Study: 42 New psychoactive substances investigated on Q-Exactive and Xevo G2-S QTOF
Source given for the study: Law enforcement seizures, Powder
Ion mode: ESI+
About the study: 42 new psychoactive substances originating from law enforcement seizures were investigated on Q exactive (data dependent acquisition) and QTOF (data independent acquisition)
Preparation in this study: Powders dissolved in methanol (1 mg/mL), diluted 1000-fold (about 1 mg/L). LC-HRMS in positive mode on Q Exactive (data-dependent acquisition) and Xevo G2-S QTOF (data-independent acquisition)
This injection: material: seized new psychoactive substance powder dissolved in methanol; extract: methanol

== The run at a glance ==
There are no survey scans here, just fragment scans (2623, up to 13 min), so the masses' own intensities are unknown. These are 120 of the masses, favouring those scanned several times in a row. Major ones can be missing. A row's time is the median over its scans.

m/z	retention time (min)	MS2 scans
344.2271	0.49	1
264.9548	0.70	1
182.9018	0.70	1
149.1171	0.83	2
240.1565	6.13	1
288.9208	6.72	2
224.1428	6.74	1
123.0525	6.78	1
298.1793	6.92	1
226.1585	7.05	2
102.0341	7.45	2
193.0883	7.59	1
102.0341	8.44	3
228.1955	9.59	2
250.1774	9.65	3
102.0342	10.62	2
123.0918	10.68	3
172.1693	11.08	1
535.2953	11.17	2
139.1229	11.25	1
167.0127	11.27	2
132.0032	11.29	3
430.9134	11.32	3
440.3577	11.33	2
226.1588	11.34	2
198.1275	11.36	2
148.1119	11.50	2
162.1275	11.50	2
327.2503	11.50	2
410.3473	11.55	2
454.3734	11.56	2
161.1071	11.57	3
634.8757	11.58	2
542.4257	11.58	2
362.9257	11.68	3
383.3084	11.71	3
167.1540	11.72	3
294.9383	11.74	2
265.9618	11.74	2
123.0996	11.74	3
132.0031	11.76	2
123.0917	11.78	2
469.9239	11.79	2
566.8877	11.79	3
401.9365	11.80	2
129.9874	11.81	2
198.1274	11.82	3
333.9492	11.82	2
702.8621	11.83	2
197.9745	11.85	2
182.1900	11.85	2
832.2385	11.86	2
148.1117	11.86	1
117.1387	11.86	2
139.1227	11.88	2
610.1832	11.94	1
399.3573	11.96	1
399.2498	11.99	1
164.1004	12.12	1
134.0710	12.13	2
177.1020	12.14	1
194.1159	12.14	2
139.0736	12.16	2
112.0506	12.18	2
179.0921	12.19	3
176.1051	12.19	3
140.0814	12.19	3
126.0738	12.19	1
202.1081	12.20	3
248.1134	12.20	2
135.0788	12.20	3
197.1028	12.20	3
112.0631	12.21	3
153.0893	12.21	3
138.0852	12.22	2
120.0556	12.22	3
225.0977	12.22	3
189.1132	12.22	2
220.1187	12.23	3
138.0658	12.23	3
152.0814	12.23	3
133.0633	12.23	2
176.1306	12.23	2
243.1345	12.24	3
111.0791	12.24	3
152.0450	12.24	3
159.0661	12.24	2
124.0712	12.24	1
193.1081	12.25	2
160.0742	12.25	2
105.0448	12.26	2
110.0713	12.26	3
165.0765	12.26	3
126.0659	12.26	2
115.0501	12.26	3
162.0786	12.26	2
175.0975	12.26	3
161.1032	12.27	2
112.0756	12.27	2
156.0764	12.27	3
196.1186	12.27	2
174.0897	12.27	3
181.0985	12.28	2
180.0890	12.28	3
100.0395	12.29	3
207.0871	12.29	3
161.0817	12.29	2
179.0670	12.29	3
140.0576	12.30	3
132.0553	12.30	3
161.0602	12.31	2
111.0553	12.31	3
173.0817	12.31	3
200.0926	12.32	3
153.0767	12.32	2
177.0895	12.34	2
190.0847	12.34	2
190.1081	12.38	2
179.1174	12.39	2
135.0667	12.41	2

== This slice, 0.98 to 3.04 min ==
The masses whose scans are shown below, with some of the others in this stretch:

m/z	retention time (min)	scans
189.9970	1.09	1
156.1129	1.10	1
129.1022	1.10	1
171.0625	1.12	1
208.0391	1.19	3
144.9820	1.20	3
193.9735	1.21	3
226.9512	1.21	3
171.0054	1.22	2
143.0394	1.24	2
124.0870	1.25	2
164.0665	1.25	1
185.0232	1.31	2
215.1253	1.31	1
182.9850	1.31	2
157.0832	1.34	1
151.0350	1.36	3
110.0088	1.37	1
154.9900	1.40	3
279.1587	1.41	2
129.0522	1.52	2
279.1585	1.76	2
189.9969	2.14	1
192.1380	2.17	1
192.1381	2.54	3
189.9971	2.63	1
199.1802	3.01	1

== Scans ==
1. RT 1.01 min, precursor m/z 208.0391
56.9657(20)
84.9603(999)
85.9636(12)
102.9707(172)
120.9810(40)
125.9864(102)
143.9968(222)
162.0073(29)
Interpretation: Probably not a sample metabolite as such: calcium adduct ion, CaC7H10N3O2+.

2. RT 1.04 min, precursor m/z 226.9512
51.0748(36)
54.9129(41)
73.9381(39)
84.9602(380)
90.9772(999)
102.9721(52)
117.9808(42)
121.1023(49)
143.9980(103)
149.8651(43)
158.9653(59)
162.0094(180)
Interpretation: Reads as salt cluster ion.

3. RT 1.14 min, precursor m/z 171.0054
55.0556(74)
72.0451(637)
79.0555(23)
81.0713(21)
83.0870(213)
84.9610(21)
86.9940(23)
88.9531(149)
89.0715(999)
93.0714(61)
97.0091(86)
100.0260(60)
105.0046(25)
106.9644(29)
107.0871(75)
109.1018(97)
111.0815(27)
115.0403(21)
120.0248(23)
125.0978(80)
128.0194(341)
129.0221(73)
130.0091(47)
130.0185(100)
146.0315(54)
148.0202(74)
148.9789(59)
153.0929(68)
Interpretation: No formula scored well. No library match.

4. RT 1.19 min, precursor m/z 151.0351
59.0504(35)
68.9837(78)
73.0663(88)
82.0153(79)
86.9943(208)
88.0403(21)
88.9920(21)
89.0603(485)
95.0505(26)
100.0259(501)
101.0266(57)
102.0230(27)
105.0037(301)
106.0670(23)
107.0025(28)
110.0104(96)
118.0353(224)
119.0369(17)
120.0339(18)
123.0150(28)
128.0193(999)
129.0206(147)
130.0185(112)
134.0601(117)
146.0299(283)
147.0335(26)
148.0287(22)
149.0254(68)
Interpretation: Probably not a sample metabolite as such: magnesium adduct ion, MgC5H7N2O2+.

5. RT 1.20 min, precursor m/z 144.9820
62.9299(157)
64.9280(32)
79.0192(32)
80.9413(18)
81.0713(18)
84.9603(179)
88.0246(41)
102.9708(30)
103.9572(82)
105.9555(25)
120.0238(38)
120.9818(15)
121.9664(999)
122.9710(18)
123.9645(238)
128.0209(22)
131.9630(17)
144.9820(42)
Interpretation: Reads as inorganic or metal-containing ion.

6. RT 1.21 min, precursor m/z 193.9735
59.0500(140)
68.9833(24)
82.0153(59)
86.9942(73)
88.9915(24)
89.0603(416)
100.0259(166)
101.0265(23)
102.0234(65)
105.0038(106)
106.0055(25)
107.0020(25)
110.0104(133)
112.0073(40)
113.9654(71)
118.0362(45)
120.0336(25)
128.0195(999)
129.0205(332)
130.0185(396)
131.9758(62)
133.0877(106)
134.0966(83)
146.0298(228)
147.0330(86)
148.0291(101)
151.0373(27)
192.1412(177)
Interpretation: No formula scored well. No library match.

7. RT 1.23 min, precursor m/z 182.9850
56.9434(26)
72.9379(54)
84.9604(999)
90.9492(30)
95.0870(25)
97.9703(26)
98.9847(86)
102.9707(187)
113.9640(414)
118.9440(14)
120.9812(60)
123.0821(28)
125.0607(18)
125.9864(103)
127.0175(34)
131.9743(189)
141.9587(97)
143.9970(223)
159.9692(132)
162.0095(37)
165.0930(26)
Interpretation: Reads as inorganic or metal-containing ion. A better scan would help confirm this.

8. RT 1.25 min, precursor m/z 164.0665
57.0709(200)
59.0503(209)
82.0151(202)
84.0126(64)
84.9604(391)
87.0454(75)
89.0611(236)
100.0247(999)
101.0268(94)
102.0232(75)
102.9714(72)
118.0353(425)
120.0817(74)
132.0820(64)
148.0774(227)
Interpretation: No formula scored well. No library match.

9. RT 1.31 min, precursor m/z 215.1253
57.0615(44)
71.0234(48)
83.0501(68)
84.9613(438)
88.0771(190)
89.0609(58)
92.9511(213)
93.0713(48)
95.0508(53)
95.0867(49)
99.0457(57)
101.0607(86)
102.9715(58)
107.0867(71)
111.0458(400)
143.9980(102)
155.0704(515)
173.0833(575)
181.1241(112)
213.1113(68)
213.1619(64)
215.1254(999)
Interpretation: By mass alone: 89.0609 C4H9O2+. No formula scored well. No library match.

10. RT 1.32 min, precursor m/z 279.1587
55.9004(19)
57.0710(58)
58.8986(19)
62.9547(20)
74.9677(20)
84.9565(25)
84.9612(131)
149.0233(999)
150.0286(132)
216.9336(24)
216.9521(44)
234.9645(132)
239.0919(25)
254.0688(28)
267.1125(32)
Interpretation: Likely formula C16H22O4 ([M+H]+, ion C16H23O4+). Class: Benzene and substituted derivatives.
Assigned peaks:
  149.0233: C8H5O3+
  57.0710: C4H9+
Structure candidates for C16H22O4 [M+H]+, most likely first:
  Dibutyl phthalate, CCCCOC(=O)c1ccccc1C(=O)OCCCC 0.44
  Diisobutyl phthalate, CC(C)COC(=O)c1ccccc1C(=O)OCC(C)C 0.09
  something else 0.47

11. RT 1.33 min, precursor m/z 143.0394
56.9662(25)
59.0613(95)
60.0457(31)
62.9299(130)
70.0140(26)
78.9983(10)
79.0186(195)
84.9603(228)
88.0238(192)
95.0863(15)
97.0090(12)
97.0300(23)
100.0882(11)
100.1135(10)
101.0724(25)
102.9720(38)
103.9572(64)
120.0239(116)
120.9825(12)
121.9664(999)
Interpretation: No formula scored well. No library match.

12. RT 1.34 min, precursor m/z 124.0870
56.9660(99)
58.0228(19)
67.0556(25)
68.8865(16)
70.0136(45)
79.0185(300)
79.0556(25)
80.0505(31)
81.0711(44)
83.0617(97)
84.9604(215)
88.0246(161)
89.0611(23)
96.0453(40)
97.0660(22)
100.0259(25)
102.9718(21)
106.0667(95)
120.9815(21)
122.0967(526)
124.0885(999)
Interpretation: Tentative composition C6H10N3+.

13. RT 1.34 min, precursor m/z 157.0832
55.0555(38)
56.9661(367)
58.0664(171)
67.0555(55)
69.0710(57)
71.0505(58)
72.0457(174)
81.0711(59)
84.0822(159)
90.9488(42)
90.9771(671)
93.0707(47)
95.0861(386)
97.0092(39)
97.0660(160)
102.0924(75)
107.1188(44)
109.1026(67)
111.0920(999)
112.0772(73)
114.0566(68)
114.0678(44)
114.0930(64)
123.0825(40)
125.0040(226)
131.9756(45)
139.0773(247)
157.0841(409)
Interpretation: No formula scored well. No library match.

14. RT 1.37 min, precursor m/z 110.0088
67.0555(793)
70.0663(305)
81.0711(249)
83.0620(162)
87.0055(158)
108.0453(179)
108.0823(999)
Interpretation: No formula scored well. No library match.

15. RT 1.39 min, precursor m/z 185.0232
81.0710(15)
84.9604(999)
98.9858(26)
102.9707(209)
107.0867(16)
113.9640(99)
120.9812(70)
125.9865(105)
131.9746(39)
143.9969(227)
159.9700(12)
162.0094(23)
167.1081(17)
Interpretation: Probably not a sample metabolite as such: calcium adduct ion, CaC6H8N3Na+.

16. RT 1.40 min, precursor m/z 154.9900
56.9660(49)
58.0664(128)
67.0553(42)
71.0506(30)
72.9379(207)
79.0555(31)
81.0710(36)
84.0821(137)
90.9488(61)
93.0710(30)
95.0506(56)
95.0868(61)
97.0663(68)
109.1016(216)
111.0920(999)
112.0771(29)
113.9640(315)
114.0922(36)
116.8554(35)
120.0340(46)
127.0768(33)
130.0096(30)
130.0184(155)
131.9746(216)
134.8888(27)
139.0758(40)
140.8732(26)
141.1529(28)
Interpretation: No formula scored well. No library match.

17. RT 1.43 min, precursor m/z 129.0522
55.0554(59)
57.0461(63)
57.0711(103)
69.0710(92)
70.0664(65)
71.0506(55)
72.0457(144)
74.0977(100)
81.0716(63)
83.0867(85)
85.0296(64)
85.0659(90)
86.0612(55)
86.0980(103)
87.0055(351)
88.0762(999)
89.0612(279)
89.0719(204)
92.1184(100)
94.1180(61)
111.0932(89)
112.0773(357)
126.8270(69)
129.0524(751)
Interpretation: Losses from the precursor: C3H6 to 87.0055. By mass alone: 89.0612 C4H9O2+, 57.0711 C4H9+. No formula scored well. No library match.

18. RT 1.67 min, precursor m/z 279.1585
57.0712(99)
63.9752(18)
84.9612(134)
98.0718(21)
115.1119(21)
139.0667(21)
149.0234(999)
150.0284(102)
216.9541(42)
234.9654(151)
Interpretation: Likely formula C16H22O4 ([M+H]+, ion C16H23O4+).
Assigned peaks:
  149.0234: C8H5O3+
  57.0712: C4H9+

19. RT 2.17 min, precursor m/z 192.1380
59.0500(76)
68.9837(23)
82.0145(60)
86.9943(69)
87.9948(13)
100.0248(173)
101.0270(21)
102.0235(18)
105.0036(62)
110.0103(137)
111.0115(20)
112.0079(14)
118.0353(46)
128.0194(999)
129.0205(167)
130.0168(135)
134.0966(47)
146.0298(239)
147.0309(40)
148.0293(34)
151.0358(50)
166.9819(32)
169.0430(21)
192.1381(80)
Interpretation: Tentative composition C12H18NO+. A better scan would help confirm this. Some main peaks are unassigned, so the spectrum may be mixed.

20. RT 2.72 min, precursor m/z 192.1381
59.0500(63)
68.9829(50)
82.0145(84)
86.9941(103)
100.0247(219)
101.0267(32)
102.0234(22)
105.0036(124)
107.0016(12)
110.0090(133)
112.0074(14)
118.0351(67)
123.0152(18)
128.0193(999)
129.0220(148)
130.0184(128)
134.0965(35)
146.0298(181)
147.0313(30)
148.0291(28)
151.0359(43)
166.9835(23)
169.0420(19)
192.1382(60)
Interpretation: Ion formula C12H18NO+; adduct and structure open. A better scan would help confirm this. Some main peaks are unassigned, so the spectrum may be mixed.

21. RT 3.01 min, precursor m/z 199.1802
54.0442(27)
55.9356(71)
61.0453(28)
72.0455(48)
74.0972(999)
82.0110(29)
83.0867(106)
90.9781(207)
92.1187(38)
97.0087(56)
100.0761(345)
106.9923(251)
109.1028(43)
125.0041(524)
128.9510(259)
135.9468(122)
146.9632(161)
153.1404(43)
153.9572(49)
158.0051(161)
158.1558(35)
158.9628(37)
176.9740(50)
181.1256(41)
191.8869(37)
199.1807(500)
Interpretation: Likely formula C11H22N2O ([M+H]+, ion C11H23N2O+).

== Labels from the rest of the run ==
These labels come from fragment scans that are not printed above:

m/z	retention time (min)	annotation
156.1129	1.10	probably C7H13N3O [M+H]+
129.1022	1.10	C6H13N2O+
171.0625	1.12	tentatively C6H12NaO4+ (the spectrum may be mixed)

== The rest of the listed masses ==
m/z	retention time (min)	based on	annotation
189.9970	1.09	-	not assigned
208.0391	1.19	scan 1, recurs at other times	probably a calcium adduct ion (perhaps background, or a peak's tail)
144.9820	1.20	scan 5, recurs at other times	probably an inorganic or metal-containing ion (perhaps background, or a peak's tail)
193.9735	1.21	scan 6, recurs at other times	not assigned (perhaps background, or a peak's tail)
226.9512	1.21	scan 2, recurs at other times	probably a salt cluster ion (perhaps background, or a peak's tail)
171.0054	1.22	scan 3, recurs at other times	not assigned (perhaps background, or a peak's tail)
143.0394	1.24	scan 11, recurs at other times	not assigned (perhaps background, or a peak's tail)
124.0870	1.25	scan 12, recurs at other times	tentatively C6H10N3+ (perhaps background, or a peak's tail)
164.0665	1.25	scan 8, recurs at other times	not assigned (perhaps background, or a peak's tail)
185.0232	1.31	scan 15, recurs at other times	probably a calcium adduct ion (perhaps background, or a peak's tail)
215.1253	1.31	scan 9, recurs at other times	not assigned (perhaps background, or a peak's tail)
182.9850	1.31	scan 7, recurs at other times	probably an inorganic or metal-containing ion (perhaps background, or a peak's tail)
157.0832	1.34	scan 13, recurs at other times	not assigned (perhaps background, or a peak's tail)
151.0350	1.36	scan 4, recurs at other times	probably a magnesium adduct ion (perhaps background, or a peak's tail)
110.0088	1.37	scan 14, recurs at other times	not assigned (perhaps background, or a peak's tail)
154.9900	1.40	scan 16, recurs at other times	not assigned (perhaps background, or a peak's tail)
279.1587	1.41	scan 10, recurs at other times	probably C16H22O4 [M+H]+ (perhaps background, or a peak's tail)
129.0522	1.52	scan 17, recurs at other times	not assigned (perhaps background, or a peak's tail)
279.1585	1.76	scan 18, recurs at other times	probably C16H22O4 [M+H]+ (perhaps background, or a peak's tail)
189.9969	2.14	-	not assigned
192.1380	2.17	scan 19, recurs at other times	tentatively C12H18NO+ (the spectrum may be mixed) (perhaps background, or a peak's tail)
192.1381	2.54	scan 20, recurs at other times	probably C12H18NO+ (the spectrum may be mixed) (perhaps background, or a peak's tail)
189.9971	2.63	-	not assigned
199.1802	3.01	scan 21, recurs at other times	probably C11H22N2O [M+H]+ (perhaps background, or a peak's tail)